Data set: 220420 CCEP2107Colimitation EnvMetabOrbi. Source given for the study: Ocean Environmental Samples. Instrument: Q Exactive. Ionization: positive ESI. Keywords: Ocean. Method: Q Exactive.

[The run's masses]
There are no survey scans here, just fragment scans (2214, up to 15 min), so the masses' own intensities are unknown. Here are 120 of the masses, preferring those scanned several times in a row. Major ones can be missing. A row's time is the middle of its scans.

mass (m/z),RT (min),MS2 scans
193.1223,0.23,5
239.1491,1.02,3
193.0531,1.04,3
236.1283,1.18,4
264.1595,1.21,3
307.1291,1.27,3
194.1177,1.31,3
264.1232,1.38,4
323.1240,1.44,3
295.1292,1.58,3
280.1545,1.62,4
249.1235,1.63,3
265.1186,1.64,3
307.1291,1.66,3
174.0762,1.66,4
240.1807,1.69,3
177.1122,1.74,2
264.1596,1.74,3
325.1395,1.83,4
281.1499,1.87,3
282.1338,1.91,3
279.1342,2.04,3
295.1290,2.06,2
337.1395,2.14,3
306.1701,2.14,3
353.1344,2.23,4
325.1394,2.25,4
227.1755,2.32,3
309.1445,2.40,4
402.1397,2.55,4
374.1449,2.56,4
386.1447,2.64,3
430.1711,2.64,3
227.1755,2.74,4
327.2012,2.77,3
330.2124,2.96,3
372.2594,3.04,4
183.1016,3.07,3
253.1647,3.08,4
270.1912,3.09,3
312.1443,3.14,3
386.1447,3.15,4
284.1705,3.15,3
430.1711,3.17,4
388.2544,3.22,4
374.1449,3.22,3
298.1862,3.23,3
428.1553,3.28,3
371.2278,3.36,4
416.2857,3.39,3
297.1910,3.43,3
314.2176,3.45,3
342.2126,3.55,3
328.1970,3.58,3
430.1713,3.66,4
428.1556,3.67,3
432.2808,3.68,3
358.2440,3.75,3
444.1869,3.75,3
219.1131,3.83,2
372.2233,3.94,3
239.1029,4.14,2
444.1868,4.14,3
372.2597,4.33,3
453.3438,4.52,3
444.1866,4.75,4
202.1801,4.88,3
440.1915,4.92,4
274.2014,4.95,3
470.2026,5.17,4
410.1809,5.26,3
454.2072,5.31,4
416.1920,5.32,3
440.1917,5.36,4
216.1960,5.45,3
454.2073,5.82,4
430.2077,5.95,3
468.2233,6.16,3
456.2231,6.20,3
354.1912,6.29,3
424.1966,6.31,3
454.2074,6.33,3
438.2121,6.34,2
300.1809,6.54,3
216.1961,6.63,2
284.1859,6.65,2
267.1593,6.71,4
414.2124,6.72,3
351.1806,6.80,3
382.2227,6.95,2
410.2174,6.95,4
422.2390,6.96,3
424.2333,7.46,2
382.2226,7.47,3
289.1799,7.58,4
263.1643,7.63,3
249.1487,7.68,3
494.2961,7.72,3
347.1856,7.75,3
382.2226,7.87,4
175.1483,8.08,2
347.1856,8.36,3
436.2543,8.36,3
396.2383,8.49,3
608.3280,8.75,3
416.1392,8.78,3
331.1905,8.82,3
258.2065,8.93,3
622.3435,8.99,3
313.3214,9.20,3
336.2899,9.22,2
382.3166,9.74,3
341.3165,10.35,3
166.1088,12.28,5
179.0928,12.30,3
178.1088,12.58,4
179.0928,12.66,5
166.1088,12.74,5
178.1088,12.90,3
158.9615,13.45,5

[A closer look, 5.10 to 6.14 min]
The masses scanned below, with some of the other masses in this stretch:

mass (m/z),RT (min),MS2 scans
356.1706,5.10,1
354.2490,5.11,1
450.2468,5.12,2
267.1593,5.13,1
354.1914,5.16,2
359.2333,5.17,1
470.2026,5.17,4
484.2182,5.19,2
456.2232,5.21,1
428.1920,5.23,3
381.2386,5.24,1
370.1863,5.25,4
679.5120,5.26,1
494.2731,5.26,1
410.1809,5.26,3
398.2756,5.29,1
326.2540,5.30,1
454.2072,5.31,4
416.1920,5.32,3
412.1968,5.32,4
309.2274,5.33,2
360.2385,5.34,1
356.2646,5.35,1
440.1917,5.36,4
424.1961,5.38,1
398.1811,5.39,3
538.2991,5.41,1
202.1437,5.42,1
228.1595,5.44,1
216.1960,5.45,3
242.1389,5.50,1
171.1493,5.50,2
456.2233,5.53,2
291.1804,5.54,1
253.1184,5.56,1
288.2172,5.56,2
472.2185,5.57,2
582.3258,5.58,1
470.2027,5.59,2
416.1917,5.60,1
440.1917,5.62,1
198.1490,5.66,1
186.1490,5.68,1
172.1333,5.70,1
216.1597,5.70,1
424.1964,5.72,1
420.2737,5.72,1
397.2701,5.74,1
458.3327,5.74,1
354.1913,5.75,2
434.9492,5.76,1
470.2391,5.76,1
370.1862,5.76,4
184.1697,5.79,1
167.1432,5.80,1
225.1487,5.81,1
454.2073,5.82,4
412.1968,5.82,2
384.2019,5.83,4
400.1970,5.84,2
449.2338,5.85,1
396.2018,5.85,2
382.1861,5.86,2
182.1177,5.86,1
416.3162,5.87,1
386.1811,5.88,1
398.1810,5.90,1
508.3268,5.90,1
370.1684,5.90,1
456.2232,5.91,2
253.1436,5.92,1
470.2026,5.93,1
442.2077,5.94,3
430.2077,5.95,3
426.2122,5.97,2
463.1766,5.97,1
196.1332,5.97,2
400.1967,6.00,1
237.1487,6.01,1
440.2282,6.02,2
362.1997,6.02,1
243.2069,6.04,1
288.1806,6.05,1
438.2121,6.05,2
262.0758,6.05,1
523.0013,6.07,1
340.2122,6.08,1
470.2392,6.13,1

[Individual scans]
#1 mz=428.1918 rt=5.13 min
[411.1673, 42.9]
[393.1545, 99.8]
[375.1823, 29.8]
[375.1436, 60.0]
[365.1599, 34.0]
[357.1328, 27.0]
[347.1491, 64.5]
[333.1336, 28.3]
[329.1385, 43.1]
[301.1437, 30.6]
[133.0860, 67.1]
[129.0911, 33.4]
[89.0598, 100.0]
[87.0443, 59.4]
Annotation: C20H30NO9+; most likely C20H26O9 as [M+NH4]+. No structure assigned.
Peak formulas, by exact mass:
- 87.0443 = C4H7O2+
- 89.0598 = C4H9O2+
- 129.0911 = C7H13O2+
- 133.0860 = C6H13O3+
- 301.1437 = C18H21O4+
- 329.1385 = C19H21O5+
- 333.1336 = C18H21O6+
- 347.1491 = C19H23O6+
- 357.1328 = C20H21O6+
- 365.1599 = C19H25O7+ (CH5NO2 lost)
- 375.1436 = C20H23O7+ (2 H2O + NH3 lost)
- 393.1545 = C20H25O8+ (H2O + NH3 lost)

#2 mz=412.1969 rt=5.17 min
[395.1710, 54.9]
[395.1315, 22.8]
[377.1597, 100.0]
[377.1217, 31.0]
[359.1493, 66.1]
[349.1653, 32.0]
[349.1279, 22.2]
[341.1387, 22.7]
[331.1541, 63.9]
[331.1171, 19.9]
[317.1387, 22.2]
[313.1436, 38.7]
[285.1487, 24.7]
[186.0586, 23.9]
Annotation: C20H30NO8+; most likely C20H26O8 as [M+NH4]+. No structure assigned.
Peak formulas, by exact mass:
- 285.1487 = C18H21O3+
- 313.1436 = C19H21O4+
- 317.1387 = C18H21O5+
- 331.1171 = C18H19O6+
- 331.1541 = C19H23O5+
- 341.1387 = C20H21O5+
- 349.1279 = C18H21O7+
- 349.1653 = C19H25O6+ (CH5NO2 lost)
- 359.1493 = C20H23O6+ (2 H2O + NH3 lost)
- 377.1597 = C20H25O7+ (H2O + NH3 lost)
- 395.1710 = C20H27O8+ (NH3 lost)

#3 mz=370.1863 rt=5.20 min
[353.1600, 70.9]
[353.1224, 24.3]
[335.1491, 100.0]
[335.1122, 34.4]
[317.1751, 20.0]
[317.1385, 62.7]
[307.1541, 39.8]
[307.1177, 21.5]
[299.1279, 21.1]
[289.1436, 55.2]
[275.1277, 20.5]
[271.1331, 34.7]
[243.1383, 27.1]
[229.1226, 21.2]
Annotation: C18H28NO7+; most likely C18H24O7 as [M+NH4]+. No structure assigned.
Peak formulas, by exact mass:
- 229.1226 = C15H17O2+
- 243.1383 = C16H19O2+
- 271.1331 = C17H19O3+
- 275.1277 = C16H19O4+
- 289.1436 = C17H21O4+
- 299.1279 = C18H19O4+
- 307.1177 = C16H19O6+
- 307.1541 = C17H23O5+ (CH5NO2 lost)
- 317.1385 = C18H21O5+ (2 H2O + NH3 lost)
- 335.1491 = C18H23O6+ (H2O + NH3 lost)
- 353.1600 = C18H25O7+ (NH3 lost)

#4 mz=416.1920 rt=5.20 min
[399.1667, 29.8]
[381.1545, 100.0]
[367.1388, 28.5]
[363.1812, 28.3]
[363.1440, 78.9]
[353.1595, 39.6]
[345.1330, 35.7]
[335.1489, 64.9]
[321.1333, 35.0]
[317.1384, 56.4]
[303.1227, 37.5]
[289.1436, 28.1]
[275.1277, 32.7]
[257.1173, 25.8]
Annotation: The ion is C19H30NO9+.
Peak formulas, by exact mass:
- 257.1173 = C16H17O3+
- 275.1277 = C16H19O4+
- 289.1436 = C17H21O4+
- 303.1227 = C17H19O5+
- 317.1384 = C18H21O5+
- 321.1333 = C17H21O6+
- 335.1489 = C18H23O6+
- 345.1330 = C19H21O6+
- 353.1595 = C18H25O7+ (CH5NO2 lost)
- 363.1440 = C19H23O7+ (2 H2O + NH3 lost)
- 367.1388 = C18H23O8+
- 381.1545 = C19H25O8+ (H2O + NH3 lost)

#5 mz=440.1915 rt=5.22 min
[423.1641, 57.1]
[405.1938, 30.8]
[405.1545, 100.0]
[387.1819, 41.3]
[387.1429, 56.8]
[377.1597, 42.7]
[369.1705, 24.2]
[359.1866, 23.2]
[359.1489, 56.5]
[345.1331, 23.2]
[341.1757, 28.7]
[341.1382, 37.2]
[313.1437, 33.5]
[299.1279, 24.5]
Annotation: C21H30NO9+; most likely C21H26O9 as [M+NH4]+. No structure assigned.
Peak formulas, by exact mass:
- 299.1279 = C18H19O4+
- 313.1437 = C19H21O4+
- 341.1382 = C20H21O5+
- 345.1331 = C19H21O6+
- 359.1489 = C20H23O6+
- 377.1597 = C20H25O7+ (CH5NO2 lost)
- 405.1545 = C21H25O8+ (H2O + NH3 lost)

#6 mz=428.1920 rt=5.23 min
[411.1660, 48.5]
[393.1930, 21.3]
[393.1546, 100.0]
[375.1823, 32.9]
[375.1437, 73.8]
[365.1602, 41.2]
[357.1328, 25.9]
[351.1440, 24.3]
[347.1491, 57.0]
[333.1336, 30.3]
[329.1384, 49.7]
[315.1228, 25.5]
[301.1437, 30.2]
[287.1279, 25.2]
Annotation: C20H30NO9+; most likely C20H26O9 as [M+NH4]+. No structure assigned.
Peak formulas, by exact mass:
- 287.1279 = C17H19O4+
- 301.1437 = C18H21O4+
- 315.1228 = C18H19O5+
- 329.1384 = C19H21O5+
- 333.1336 = C18H21O6+
- 347.1491 = C19H23O6+
- 351.1440 = C18H23O7+ (C2H7NO2 lost)
- 357.1328 = C20H21O6+
- 365.1602 = C19H25O7+ (CH5NO2 lost)
- 375.1437 = C20H23O7+ (2 H2O + NH3 lost)
- 393.1546 = C20H25O8+ (H2O + NH3 lost)
- 411.1660 = C20H27O9+ (NH3 lost)

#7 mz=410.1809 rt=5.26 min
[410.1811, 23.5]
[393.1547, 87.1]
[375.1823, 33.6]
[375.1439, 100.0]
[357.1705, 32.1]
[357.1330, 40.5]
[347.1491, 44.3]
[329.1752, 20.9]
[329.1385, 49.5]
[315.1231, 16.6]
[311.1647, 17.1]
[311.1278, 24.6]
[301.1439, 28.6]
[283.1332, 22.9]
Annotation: The ion is C20H28NO8+.
Peak formulas, by exact mass:
- 283.1332 = C18H19O3+
- 301.1439 = C18H21O4+ (C2H7NO4 lost)
- 311.1278 = C19H19O4+
- 315.1231 = C18H19O5+
- 329.1385 = C19H21O5+
- 347.1491 = C19H23O6+ (CH5NO2 lost)
- 357.1330 = C20H21O6+ (2 H2O + NH3 lost)
- 375.1439 = C20H23O7+ (H2O + NH3 lost)
- 393.1547 = C20H25O8+ (NH3 lost)
- 410.1811 = C20H28NO8+ (precursor)

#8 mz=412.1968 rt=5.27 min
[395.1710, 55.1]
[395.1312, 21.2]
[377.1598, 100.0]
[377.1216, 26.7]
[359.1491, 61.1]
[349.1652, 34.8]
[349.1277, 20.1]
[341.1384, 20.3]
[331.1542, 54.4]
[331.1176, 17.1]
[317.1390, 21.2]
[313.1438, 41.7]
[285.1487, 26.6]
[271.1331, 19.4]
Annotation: C20H30NO8+; most likely C20H26O8 as [M+NH4]+. No structure assigned.
Peak formulas, by exact mass:
- 271.1331 = C17H19O3+
- 285.1487 = C18H21O3+
- 313.1438 = C19H21O4+
- 317.1390 = C18H21O5+
- 331.1176 = C18H19O6+
- 331.1542 = C19H23O5+
- 341.1384 = C20H21O5+
- 349.1277 = C18H21O7+
- 349.1652 = C19H25O6+ (CH5NO2 lost)
- 359.1491 = C20H23O6+ (2 H2O + NH3 lost)
- 377.1598 = C20H25O7+ (H2O + NH3 lost)
- 395.1710 = C20H27O8+ (NH3 lost)

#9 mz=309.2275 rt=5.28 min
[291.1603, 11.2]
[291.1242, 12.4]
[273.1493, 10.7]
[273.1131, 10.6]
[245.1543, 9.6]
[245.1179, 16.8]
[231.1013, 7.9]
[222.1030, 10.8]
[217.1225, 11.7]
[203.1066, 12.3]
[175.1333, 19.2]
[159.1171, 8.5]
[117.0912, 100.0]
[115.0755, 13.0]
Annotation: C15H33O6+; most likely C15H32O6 as [M+H]+. No structure assigned.
Peak formulas, by exact mass:
- 115.0755 = C6H11O2+
- 117.0912 = C6H13O2+ (C9H20O4 lost)
- 159.1171 = C12H15+
- 175.1333 = C9H19O3+ (C6H14O3 lost)

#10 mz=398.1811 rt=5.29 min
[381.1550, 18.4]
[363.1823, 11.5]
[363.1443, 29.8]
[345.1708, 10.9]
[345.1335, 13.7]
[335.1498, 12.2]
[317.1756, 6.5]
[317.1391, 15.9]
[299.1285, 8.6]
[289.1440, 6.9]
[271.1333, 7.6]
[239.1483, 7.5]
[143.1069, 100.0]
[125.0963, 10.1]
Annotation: C19H28NO8+; most likely C19H24O8 as [M+NH4]+. No structure assigned.
Peak formulas, by exact mass:
- 125.0963 = C8H13O+
- 143.1069 = C8H15O2+
- 239.1483 = C10H23O6+ (C9H5NO2 lost)
- 271.1333 = C17H19O3+
- 289.1440 = C17H21O4+ (C2H7NO4 lost)
- 299.1285 = C18H19O4+
- 317.1391 = C18H21O5+
- 335.1498 = C18H23O6+ (CH5NO2 lost)
- 345.1335 = C19H21O6+ (2 H2O + NH3 lost)
- 363.1443 = C19H23O7+ (H2O + NH3 lost)
- 381.1550 = C19H25O8+ (NH3 lost)

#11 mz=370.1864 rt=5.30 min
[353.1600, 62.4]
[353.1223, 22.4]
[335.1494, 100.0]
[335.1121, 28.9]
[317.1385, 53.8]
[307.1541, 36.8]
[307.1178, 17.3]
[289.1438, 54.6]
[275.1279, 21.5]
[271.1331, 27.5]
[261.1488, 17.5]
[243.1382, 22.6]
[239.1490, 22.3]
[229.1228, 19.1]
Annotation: C18H28NO7+; most likely C18H24O7 as [M+NH4]+. No structure assigned.
Peak formulas, by exact mass:
- 229.1228 = C15H17O2+
- 239.1490 = C10H23O6+ (C8H5NO lost)
- 243.1382 = C16H19O2+
- 261.1488 = C16H21O3+ (C2H7NO4 lost)
- 271.1331 = C17H19O3+
- 275.1279 = C16H19O4+
- 289.1438 = C17H21O4+
- 307.1178 = C16H19O6+
- 307.1541 = C17H23O5+ (CH5NO2 lost)
- 317.1385 = C18H21O5+ (2 H2O + NH3 lost)
- 335.1494 = C18H23O6+ (H2O + NH3 lost)
- 353.1600 = C18H25O7+ (NH3 lost)

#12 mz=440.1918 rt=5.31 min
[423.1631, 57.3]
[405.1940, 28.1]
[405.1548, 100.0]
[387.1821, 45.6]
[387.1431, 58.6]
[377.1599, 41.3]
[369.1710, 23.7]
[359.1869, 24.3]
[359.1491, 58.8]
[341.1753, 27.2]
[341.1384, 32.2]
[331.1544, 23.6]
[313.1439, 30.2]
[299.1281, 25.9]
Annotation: C21H30NO9+; most likely C21H26O9 as [M+NH4]+. No structure assigned.
Peak formulas, by exact mass:
- 299.1281 = C18H19O4+
- 313.1439 = C19H21O4+
- 331.1544 = C19H23O5+ (C2H7NO4 lost)
- 341.1384 = C20H21O5+
- 359.1491 = C20H23O6+
- 377.1599 = C20H25O7+ (CH5NO2 lost)
- 405.1548 = C21H25O8+ (H2O + NH3 lost)

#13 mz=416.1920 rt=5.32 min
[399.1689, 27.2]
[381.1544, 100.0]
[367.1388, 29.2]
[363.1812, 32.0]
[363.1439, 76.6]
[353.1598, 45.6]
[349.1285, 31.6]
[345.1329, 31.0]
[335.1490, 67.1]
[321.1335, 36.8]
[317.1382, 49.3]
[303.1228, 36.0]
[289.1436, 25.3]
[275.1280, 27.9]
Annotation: C19H30NO9+; most likely C19H26O9 as [M+NH4]+. No structure assigned.
Peak formulas, by exact mass:
- 275.1280 = C16H19O4+
- 289.1436 = C17H21O4+
- 303.1228 = C17H19O5+
- 317.1382 = C18H21O5+
- 321.1335 = C17H21O6+
- 335.1490 = C18H23O6+
- 345.1329 = C19H21O6+
- 349.1285 = C18H21O7+
- 353.1598 = C18H25O7+ (CH5NO2 lost)
- 363.1439 = C19H23O7+ (2 H2O + NH3 lost)
- 367.1388 = C18H23O8+
- 381.1544 = C19H25O8+ (H2O + NH3 lost)

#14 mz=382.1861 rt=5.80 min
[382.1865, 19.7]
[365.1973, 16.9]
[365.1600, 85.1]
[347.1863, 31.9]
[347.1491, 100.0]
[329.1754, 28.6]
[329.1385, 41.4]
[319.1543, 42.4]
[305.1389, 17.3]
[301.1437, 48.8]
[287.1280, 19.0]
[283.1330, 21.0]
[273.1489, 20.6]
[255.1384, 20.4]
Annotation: The ion is C19H28NO7+.
Peak formulas, by exact mass:
- 255.1384 = C17H19O2+
- 273.1489 = C17H21O3+ (C2H7NO4 lost)
- 283.1330 = C18H19O3+
- 287.1280 = C17H19O4+
- 301.1437 = C18H21O4+
- 305.1389 = C17H21O5+ (C2H7NO2 lost)
- 319.1543 = C18H23O5+ (CH5NO2 lost)
- 329.1385 = C19H21O5+ (2 H2O + NH3 lost)
- 347.1491 = C19H23O6+ (H2O + NH3 lost)
- 365.1600 = C19H25O7+ (NH3 lost)
- 382.1865 = C19H28NO7+ (precursor)

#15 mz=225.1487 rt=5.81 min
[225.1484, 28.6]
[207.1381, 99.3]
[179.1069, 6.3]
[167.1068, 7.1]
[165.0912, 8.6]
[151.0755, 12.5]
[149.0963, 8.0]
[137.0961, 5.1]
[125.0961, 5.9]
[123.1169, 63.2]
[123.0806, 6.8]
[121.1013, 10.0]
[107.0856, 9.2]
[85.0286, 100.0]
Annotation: C13H21O3+; most likely C13H20O3 as [M+H]+. No structure assigned.
Peak formulas, by exact mass:
- 85.0286 = C4H5O2+ (C9H16O lost)
- 107.0856 = C8H11+ (C5H10O3 lost)
- 121.1013 = C9H13+ (C4H8O3 lost)
- 123.0806 = C8H11O+ (C5H10O2 lost)
- 123.1169 = C9H15+ (C4H6O3 lost)
- 125.0961 = C8H13O+ (C5H8O2 lost)
- 137.0961 = C9H13O+ (C4H8O2 lost)
- 149.0963 = C10H13O+ (C3H8O2 lost)
- 151.0755 = C9H11O2+ (C4H10O lost)
- 165.0912 = C10H13O2+ (C3H8O lost)
- 167.1068 = C10H15O2+ (C3H6O lost)
- 179.1069 = C11H15O2+ (C2H6O lost)
- 207.1381 = C13H19O2+ (H2O lost)
- 225.1484 = C13H21O3+ (precursor)

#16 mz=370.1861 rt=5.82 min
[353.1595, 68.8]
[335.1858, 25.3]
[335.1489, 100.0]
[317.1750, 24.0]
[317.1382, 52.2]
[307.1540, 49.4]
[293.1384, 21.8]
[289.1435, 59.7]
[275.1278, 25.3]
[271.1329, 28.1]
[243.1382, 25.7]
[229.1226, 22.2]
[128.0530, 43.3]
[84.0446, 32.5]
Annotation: The ion is C18H28NO7+.
Peak formulas, by exact mass:
- 229.1226 = C15H17O2+
- 243.1382 = C16H19O2+
- 271.1329 = C17H19O3+
- 275.1278 = C16H19O4+
- 289.1435 = C17H21O4+
- 293.1384 = C16H21O5+ (C2H7NO2 lost)
- 307.1540 = C17H23O5+ (CH5NO2 lost)
- 317.1382 = C18H21O5+ (2 H2O + NH3 lost)
- 335.1489 = C18H23O6+ (H2O + NH3 lost)
- 353.1595 = C18H25O7+ (NH3 lost)

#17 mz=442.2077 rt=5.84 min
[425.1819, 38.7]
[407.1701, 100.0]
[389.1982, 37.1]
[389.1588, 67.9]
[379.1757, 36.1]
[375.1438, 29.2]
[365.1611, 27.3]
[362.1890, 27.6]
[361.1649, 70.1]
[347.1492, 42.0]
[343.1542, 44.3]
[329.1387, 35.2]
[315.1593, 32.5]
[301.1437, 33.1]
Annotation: C21H32NO9+; most likely C21H28O9 as [M+NH4]+. No structure assigned.
Peak formulas, by exact mass:
- 301.1437 = C18H21O4+
- 315.1593 = C19H23O4+
- 329.1387 = C19H21O5+
- 343.1542 = C20H23O5+
- 347.1492 = C19H23O6+
- 361.1649 = C20H25O6+
- 375.1438 = C20H23O7+
- 379.1757 = C20H27O7+ (CH5NO2 lost)
- 389.1588 = C21H25O7+ (2 H2O + NH3 lost)
- 407.1701 = C21H27O8+ (H2O + NH3 lost)
- 425.1819 = C21H29O9+ (NH3 lost)

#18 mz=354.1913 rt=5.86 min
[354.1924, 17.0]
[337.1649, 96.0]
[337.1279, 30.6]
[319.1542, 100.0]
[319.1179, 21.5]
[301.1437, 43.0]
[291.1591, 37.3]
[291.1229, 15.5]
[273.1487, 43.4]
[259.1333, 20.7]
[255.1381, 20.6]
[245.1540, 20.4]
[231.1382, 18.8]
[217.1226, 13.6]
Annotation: C18H28NO6+; most likely C18H24O6 as [M+NH4]+. No structure assigned.
Peak formulas, by exact mass:
- 217.1226 = C14H17O2+ (C4H11NO4 lost)
- 231.1382 = C15H19O2+ (C3H9NO4 lost)
- 245.1540 = C16H21O2+ (C2H7NO4 lost)
- 255.1381 = C17H19O2+
- 259.1333 = C16H19O3+
- 273.1487 = C17H21O3+
- 291.1229 = C16H19O5+
- 291.1591 = C17H23O4+ (CH5NO2 lost)
- 301.1437 = C18H21O4+ (2 H2O + NH3 lost)
- 319.1542 = C18H23O5+ (H2O + NH3 lost)
- 337.1649 = C18H25O6+ (NH3 lost)
- 354.1924 = C18H28NO6+ (precursor)

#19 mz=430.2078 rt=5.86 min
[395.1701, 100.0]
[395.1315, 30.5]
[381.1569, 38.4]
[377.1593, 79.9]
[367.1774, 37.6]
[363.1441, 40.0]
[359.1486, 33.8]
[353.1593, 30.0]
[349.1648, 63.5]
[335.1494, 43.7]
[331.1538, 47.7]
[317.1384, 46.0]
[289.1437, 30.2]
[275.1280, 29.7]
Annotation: C20H32NO9+; most likely C20H28O9 as [M+NH4]+. No structure assigned.
Peak formulas, by exact mass:
- 289.1437 = C17H21O4+
- 317.1384 = C18H21O5+
- 331.1538 = C19H23O5+
- 335.1494 = C18H23O6+
- 349.1648 = C19H25O6+
- 353.1593 = C18H25O7+ (C2H7NO2 lost)
- 359.1486 = C20H23O6+
- 363.1441 = C19H23O7+
- 377.1593 = C20H25O7+ (2 H2O + NH3 lost)
- 395.1701 = C20H27O8+ (H2O + NH3 lost)

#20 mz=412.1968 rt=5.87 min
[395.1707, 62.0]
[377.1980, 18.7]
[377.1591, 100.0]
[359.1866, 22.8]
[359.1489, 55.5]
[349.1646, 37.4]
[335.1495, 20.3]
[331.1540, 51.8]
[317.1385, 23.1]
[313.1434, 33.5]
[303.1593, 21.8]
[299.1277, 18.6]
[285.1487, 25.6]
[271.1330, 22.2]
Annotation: C20H30NO8+; most likely C20H26O8 as [M+NH4]+. No structure assigned.
Peak formulas, by exact mass:
- 271.1330 = C17H19O3+
- 285.1487 = C18H21O3+
- 299.1277 = C18H19O4+
- 303.1593 = C18H23O4+ (C2H7NO4 lost)
- 313.1434 = C19H21O4+
- 317.1385 = C18H21O5+
- 331.1540 = C19H23O5+
- 335.1495 = C18H23O6+ (C2H7NO2 lost)
- 349.1646 = C19H25O6+ (CH5NO2 lost)
- 359.1489 = C20H23O6+ (2 H2O + NH3 lost)
- 377.1591 = C20H25O7+ (H2O + NH3 lost)
- 395.1707 = C20H27O8+ (NH3 lost)

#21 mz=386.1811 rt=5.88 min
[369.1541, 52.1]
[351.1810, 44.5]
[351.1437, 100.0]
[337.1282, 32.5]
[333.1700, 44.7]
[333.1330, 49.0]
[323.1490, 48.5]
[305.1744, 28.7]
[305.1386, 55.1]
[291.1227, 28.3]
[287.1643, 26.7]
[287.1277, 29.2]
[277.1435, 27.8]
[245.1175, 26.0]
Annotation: C18H28NO8+; most likely C18H24O8 as [M+NH4]+. No structure assigned.
Peak formulas, by exact mass:
- 245.1175 = C15H17O3+
- 277.1435 = C16H21O4+ (C2H7NO4 lost)
- 287.1277 = C17H19O4+
- 291.1227 = C16H19O5+
- 305.1386 = C17H21O5+
- 323.1490 = C17H23O6+ (CH5NO2 lost)
- 333.1330 = C18H21O6+ (2 H2O + NH3 lost)
- 337.1282 = C17H21O7+
- 351.1437 = C18H23O7+ (H2O + NH3 lost)
- 369.1541 = C18H25O8+ (NH3 lost)

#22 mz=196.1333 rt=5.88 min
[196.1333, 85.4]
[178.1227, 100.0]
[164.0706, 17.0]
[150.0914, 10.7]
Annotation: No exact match. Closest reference: Dimetofrine, CNCC(O)c1cc(OC)c(O)c(OC)c1 ([M+H]+ 228.1230), shifted by -31.9898 (-O2). That gives C11H17NO2 ([M+H]+). The link is tentative.
Peak formulas, by exact mass:
- 150.0914 = C9H12NO+ (C2H6O lost)
- 178.1227 = C11H16NO+ (H2O lost)
- 196.1333 = C11H18NO2+ (precursor)

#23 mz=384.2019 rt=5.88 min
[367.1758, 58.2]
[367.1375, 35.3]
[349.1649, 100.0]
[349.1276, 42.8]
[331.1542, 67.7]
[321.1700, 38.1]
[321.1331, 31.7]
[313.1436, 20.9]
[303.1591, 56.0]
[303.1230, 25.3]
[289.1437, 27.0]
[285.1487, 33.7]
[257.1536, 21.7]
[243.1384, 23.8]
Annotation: C19H30NO7+; most likely C19H26O7 as [M+NH4]+. No structure assigned.
Peak formulas, by exact mass:
- 243.1384 = C16H19O2+
- 257.1536 = C17H21O2+
- 285.1487 = C18H21O3+
- 289.1437 = C17H21O4+
- 303.1230 = C17H19O5+
- 303.1591 = C18H23O4+
- 313.1436 = C19H21O4+
- 321.1331 = C17H21O6+
- 321.1700 = C18H25O5+ (CH5NO2 lost)
- 331.1542 = C19H23O5+ (2 H2O + NH3 lost)
- 349.1649 = C19H25O6+ (H2O + NH3 lost)
- 367.1758 = C19H27O7+ (NH3 lost)

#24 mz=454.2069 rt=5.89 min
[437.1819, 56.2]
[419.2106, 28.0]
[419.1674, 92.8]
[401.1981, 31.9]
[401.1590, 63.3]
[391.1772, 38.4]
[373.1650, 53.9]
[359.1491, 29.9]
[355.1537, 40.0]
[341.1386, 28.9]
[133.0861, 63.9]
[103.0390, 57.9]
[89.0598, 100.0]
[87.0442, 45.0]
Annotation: C22H32NO9+; most likely C22H28O9 as [M+NH4]+. No structure assigned.
Peak formulas, by exact mass:
- 87.0442 = C4H7O2+
- 89.0598 = C4H9O2+
- 103.0390 = C4H7O3+
- 133.0861 = C6H13O3+
- 341.1386 = C20H21O5+
- 355.1537 = C21H23O5+
- 359.1491 = C20H23O6+
- 373.1650 = C21H25O6+
- 401.1590 = C22H25O7+ (2 H2O + NH3 lost)
- 437.1819 = C22H29O9+ (NH3 lost)

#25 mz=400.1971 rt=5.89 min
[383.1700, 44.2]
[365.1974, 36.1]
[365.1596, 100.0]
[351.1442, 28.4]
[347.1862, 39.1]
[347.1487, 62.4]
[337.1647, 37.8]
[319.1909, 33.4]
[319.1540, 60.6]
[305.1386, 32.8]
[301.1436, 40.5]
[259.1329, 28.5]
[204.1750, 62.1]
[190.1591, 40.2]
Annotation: The ion is C19H30NO8+.
Peak formulas, by exact mass:
- 190.1591 = C13H20N+
- 204.1750 = C14H22N+ (C5H8O8 lost)
- 259.1329 = C16H19O3+
- 301.1436 = C18H21O4+
- 305.1386 = C17H21O5+
- 319.1540 = C18H23O5+
- 337.1647 = C18H25O6+ (CH5NO2 lost)
- 347.1487 = C19H23O6+ (2 H2O + NH3 lost)
- 351.1442 = C18H23O7+
- 365.1596 = C19H25O7+ (H2O + NH3 lost)
- 383.1700 = C19H27O8+ (NH3 lost)

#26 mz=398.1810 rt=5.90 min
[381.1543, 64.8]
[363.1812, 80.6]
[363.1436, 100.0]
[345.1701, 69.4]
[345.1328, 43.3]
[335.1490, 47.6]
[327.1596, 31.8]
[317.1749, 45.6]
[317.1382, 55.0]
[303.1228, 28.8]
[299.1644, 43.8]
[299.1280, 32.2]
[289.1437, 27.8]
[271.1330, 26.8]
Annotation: C19H28NO8+; most likely C19H24O8 as [M+NH4]+. No structure assigned.
Peak formulas, by exact mass:
- 271.1330 = C17H19O3+
- 289.1437 = C17H21O4+ (C2H7NO4 lost)
- 299.1280 = C18H19O4+
- 303.1228 = C17H19O5+
- 317.1382 = C18H21O5+
- 335.1490 = C18H23O6+ (CH5NO2 lost)
- 345.1328 = C19H21O6+ (2 H2O + NH3 lost)
- 363.1436 = C19H23O7+ (H2O + NH3 lost)
- 381.1543 = C19H25O8+ (NH3 lost)

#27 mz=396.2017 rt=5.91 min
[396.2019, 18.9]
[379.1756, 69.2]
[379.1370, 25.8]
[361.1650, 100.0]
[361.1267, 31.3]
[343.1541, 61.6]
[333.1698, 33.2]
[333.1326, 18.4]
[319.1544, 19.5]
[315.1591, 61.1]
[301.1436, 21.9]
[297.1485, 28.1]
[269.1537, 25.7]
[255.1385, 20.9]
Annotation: C20H30NO7+; most likely C20H26O7 as [M+NH4]+. No structure assigned.
Peak formulas, by exact mass:
- 255.1385 = C17H19O2+
- 269.1537 = C18H21O2+
- 297.1485 = C19H21O3+
- 301.1436 = C18H21O4+
- 315.1591 = C19H23O4+
- 319.1544 = C18H23O5+ (C2H7NO2 lost)
- 333.1698 = C19H25O5+ (CH5NO2 lost)
- 343.1541 = C20H23O5+ (2 H2O + NH3 lost)
- 361.1650 = C20H25O6+ (H2O + NH3 lost)
- 379.1756 = C20H27O7+ (NH3 lost)
- 396.2019 = C20H30NO7+ (precursor)

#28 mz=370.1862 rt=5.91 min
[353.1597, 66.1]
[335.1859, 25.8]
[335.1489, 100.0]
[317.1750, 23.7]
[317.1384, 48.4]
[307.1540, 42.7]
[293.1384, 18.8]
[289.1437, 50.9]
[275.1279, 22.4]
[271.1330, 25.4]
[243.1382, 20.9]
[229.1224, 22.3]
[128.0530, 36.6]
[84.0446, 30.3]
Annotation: The ion is C18H28NO7+.
Peak formulas, by exact mass:
- 229.1224 = C15H17O2+
- 243.1382 = C16H19O2+
- 271.1330 = C17H19O3+
- 275.1279 = C16H19O4+
- 289.1437 = C17H21O4+
- 293.1384 = C16H21O5+ (C2H7NO2 lost)
- 307.1540 = C17H23O5+ (CH5NO2 lost)
- 317.1384 = C18H21O5+ (2 H2O + NH3 lost)
- 335.1489 = C18H23O6+ (H2O + NH3 lost)
- 353.1597 = C18H25O7+ (NH3 lost)

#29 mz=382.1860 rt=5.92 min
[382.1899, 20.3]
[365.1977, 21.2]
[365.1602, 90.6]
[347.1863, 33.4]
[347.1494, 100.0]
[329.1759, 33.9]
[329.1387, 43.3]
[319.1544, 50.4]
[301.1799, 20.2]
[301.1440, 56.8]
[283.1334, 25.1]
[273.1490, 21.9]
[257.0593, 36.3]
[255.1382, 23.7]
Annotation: C19H28NO7+; most likely C19H24O7 as [M+NH4]+. No structure assigned.
Peak formulas, by exact mass:
- 255.1382 = C17H19O2+
- 273.1490 = C17H21O3+ (C2H7NO4 lost)
- 283.1334 = C18H19O3+
- 301.1440 = C18H21O4+
- 319.1544 = C18H23O5+ (CH5NO2 lost)
- 329.1387 = C19H21O5+ (2 H2O + NH3 lost)
- 347.1494 = C19H23O6+ (H2O + NH3 lost)
- 365.1602 = C19H25O7+ (NH3 lost)
- 382.1899 = C19H28NO7+ (precursor)

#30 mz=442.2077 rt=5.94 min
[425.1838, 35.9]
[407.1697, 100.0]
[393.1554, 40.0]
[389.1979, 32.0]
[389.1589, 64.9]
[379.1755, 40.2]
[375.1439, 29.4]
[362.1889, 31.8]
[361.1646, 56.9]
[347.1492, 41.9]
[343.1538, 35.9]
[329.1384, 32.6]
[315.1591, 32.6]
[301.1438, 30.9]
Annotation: C21H32NO9+; most likely C21H28O9 as [M+NH4]+. No structure assigned.
Peak formulas, by exact mass:
- 301.1438 = C18H21O4+
- 315.1591 = C19H23O4+
- 329.1384 = C19H21O5+
- 343.1538 = C20H23O5+
- 347.1492 = C19H23O6+
- 361.1646 = C20H25O6+
- 375.1439 = C20H23O7+
- 379.1755 = C20H27O7+ (CH5NO2 lost)
- 389.1589 = C21H25O7+ (2 H2O + NH3 lost)
- 393.1554 = C20H25O8+
- 407.1697 = C21H27O8+ (H2O + NH3 lost)

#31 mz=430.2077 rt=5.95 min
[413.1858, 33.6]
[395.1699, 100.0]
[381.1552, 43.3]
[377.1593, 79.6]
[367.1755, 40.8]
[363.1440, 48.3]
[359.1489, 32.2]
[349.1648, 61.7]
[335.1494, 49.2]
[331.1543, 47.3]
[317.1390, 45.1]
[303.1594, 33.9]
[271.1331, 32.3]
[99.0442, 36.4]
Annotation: C20H32NO9+; most likely C20H28O9 as [M+NH4]+. No structure assigned.
Peak formulas, by exact mass:
- 99.0442 = C5H7O2+
- 271.1331 = C17H19O3+
- 303.1594 = C18H23O4+
- 317.1390 = C18H21O5+
- 331.1543 = C19H23O5+
- 335.1494 = C18H23O6+
- 349.1648 = C19H25O6+
- 359.1489 = C20H23O6+
- 363.1440 = C19H23O7+
- 367.1755 = C19H27O7+ (CH5NO2 lost)
- 377.1593 = C20H25O7+ (2 H2O + NH3 lost)
- 381.1552 = C19H25O8+
- 395.1699 = C20H27O8+ (H2O + NH3 lost)

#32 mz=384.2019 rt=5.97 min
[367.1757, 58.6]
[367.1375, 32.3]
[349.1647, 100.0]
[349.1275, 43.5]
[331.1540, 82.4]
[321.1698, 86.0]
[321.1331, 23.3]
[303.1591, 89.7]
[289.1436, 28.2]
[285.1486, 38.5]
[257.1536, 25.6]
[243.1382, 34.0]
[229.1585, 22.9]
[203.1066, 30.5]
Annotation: C19H30NO7+; most likely C19H26O7 as [M+NH4]+. No structure assigned.
Peak formulas, by exact mass:
- 203.1066 = C13H15O2+ (C6H15NO5 lost)
- 229.1585 = C16H21O+ (C3H9NO6 lost)
- 243.1382 = C16H19O2+
- 257.1536 = C17H21O2+
- 285.1486 = C18H21O3+
- 289.1436 = C17H21O4+
- 303.1591 = C18H23O4+
- 321.1331 = C17H21O6+
- 321.1698 = C18H25O5+ (CH5NO2 lost)
- 331.1540 = C19H23O5+ (2 H2O + NH3 lost)
- 349.1647 = C19H25O6+ (H2O + NH3 lost)
- 367.1757 = C19H27O7+ (NH3 lost)

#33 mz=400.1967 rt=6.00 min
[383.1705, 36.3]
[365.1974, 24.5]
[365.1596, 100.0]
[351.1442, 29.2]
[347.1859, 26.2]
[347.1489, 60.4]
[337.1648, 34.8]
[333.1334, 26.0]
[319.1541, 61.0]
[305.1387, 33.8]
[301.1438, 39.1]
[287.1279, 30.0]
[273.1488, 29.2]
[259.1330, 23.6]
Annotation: C19H30NO8+; most likely C19H26O8 as [M+NH4]+. No structure assigned.
Peak formulas, by exact mass:
- 259.1330 = C16H19O3+
- 273.1488 = C17H21O3+
- 287.1279 = C17H19O4+
- 301.1438 = C18H21O4+
- 305.1387 = C17H21O5+
- 319.1541 = C18H23O5+
- 333.1334 = C18H21O6+
- 337.1648 = C18H25O6+ (CH5NO2 lost)
- 347.1489 = C19H23O6+ (2 H2O + NH3 lost)
- 351.1442 = C18H23O7+
- 365.1596 = C19H25O7+ (H2O + NH3 lost)
- 383.1705 = C19H27O8+ (NH3 lost)

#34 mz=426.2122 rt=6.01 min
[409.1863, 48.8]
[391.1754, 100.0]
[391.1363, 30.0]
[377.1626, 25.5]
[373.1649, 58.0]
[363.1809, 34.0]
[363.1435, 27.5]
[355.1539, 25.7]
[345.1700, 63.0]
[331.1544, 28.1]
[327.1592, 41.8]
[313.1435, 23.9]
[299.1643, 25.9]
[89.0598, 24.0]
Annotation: C21H32NO8+; most likely C21H28O8 as [M+NH4]+. No structure assigned.
Peak formulas, by exact mass:
- 89.0598 = C4H9O2+
- 299.1643 = C19H23O3+
- 313.1435 = C19H21O4+
- 327.1592 = C20H23O4+
- 331.1544 = C19H23O5+
- 345.1700 = C20H25O5+
- 355.1539 = C21H23O5+
- 363.1435 = C19H23O7+
- 363.1809 = C20H27O6+ (CH5NO2 lost)
- 373.1649 = C21H25O6+ (2 H2O + NH3 lost)
- 391.1754 = C21H27O7+ (H2O + NH3 lost)
- 409.1863 = C21H29O8+ (NH3 lost)

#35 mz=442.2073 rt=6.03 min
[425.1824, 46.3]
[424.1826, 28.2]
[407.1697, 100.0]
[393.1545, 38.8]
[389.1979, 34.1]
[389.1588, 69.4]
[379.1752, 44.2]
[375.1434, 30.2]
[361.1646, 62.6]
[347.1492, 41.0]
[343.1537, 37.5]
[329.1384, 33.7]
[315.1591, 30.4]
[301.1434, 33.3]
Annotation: C21H32NO9+; most likely C21H28O9 as [M+NH4]+. No structure assigned.
Peak formulas, by exact mass:
- 301.1434 = C18H21O4+
- 315.1591 = C19H23O4+
- 329.1384 = C19H21O5+
- 343.1537 = C20H23O5+
- 347.1492 = C19H23O6+
- 361.1646 = C20H25O6+
- 375.1434 = C20H23O7+
- 379.1752 = C20H27O7+ (CH5NO2 lost)
- 389.1588 = C21H25O7+ (2 H2O + NH3 lost)
- 393.1545 = C20H25O8+
- 407.1697 = C21H27O8+ (H2O + NH3 lost)

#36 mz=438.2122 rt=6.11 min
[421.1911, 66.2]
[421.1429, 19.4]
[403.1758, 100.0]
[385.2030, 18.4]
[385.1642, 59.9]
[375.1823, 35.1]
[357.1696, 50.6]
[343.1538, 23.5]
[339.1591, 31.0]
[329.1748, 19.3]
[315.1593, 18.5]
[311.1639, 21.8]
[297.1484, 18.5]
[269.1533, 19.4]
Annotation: C22H32NO8+; most likely C22H28O8 as [M+NH4]+. No structure assigned.
Peak formulas, by exact mass:
- 269.1533 = C18H21O2+ (C4H11NO6 lost)
- 297.1484 = C19H21O3+
- 311.1639 = C20H23O3+
- 315.1593 = C19H23O4+ (C3H9NO4 lost)
- 329.1748 = C20H25O4+ (C2H7NO4 lost)
- 339.1591 = C21H23O4+
- 343.1538 = C20H23O5+
- 357.1696 = C21H25O5+
- 385.1642 = C22H25O6+ (2 H2O + NH3 lost)
- 403.1758 = C22H27O7+ (H2O + NH3 lost)

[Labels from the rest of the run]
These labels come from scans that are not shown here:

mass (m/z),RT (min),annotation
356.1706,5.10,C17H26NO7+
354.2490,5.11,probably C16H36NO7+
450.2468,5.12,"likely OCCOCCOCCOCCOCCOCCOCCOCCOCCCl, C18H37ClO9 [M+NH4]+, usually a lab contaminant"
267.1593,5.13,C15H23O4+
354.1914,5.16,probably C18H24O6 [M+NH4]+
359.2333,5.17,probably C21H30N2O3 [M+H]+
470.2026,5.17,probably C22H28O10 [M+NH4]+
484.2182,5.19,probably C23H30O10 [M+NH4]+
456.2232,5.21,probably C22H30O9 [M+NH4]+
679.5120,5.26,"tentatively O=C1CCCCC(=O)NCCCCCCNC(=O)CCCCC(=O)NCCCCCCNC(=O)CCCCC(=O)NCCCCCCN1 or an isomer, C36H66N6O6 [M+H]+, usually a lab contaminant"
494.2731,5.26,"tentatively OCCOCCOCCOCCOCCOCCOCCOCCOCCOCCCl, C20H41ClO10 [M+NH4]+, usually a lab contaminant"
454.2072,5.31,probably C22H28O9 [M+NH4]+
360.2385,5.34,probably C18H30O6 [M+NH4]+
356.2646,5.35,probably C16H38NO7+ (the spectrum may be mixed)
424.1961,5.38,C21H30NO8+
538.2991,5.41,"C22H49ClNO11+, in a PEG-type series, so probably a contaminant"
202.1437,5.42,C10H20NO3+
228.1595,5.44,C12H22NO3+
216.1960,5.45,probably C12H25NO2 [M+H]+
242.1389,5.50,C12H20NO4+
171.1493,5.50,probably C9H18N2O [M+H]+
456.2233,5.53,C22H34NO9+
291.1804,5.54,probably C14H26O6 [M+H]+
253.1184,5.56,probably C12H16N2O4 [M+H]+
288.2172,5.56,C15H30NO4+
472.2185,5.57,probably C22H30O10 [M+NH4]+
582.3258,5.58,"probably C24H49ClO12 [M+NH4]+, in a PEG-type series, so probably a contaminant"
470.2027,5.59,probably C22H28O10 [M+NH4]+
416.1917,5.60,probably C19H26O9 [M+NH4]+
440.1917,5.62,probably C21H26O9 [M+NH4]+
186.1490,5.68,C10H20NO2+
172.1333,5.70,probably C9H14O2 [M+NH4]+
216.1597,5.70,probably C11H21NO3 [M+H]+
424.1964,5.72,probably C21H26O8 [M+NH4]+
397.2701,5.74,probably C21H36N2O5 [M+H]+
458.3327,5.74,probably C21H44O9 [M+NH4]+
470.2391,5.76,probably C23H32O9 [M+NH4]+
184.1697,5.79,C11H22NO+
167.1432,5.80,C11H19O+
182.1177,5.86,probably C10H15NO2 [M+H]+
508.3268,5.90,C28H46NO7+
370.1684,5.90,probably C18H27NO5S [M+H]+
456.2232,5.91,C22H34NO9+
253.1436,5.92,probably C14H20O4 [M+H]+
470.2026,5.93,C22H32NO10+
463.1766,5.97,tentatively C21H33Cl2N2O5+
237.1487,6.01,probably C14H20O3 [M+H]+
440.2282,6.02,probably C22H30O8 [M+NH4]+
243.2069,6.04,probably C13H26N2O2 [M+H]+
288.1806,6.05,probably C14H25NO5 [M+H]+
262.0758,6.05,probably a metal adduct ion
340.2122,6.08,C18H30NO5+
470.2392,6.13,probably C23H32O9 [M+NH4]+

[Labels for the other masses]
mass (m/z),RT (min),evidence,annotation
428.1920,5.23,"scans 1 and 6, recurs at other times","probably C20H26O9 [M+NH4]+ (perhaps background, or a peak's tail)"
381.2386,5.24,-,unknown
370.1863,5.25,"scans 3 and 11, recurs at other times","probably C18H24O7 [M+NH4]+ (perhaps background, or a peak's tail)"
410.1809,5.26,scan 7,C20H28NO8+
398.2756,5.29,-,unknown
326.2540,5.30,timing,probably [M+NH4]+ of the molecule that gives 309.2274 (C15H32O6)
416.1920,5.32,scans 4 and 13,probably C19H26O9 [M+NH4]+
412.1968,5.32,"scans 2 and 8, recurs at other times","probably C20H26O8 [M+NH4]+ (perhaps background, or a peak's tail)"
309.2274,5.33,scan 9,probably C15H32O6 [M+H]+
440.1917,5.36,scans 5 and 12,probably C21H26O9 [M+NH4]+
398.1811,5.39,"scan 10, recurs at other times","probably C19H24O8 [M+NH4]+ (perhaps background, or a peak's tail)"
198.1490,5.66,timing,probably [M+H-H2O]+ of the molecule that gives 216.1597 (C11H21NO3)
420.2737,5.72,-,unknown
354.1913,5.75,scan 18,probably C18H24O6 [M+NH4]+
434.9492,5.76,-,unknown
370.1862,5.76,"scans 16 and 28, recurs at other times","C18H28NO7+ (perhaps background, or a peak's tail)"
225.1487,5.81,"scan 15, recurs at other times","probably C13H20O3 [M+H]+ (perhaps background, or a peak's tail)"
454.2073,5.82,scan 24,probably C22H28O9 [M+NH4]+
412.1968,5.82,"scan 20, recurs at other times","probably C20H26O8 [M+NH4]+ (perhaps background, or a peak's tail)"
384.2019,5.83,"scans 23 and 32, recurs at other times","probably C19H26O7 [M+NH4]+ (perhaps background, or a peak's tail)"
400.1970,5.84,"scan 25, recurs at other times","C19H30NO8+ (perhaps background, or a peak's tail)"
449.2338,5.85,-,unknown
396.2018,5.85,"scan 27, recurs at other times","probably C20H26O7 [M+NH4]+ (perhaps background, or a peak's tail)"
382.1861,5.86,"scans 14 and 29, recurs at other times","probably C19H24O7 [M+NH4]+ (perhaps background, or a peak's tail)"
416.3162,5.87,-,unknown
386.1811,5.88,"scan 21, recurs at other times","probably C18H24O8 [M+NH4]+ (perhaps background, or a peak's tail)"
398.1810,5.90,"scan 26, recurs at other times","probably C19H24O8 [M+NH4]+ (perhaps background, or a peak's tail)"
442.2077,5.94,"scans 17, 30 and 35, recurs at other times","probably C21H28O9 [M+NH4]+ (perhaps background, or a peak's tail)"
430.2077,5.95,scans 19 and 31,probably C20H28O9 [M+NH4]+
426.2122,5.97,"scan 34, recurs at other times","probably C21H28O8 [M+NH4]+ (perhaps background, or a peak's tail)"
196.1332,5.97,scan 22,probably C11H17NO2 [M+H]+
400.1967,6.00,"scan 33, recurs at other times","probably C19H26O8 [M+NH4]+ (perhaps background, or a peak's tail)"
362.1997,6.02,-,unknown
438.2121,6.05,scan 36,probably C22H28O8 [M+NH4]+
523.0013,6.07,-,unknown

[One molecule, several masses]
- At 5.33 min, 2 masses probably come from one molecule, C15H32O6: 309.2274 [M+H]+ and 326.2540 [M+NH4]+.
- At 5.70 min, 2 masses probably come from one molecule, C11H21NO3: 216.1597 [M+H]+ and 198.1490 [M+H-H2O]+.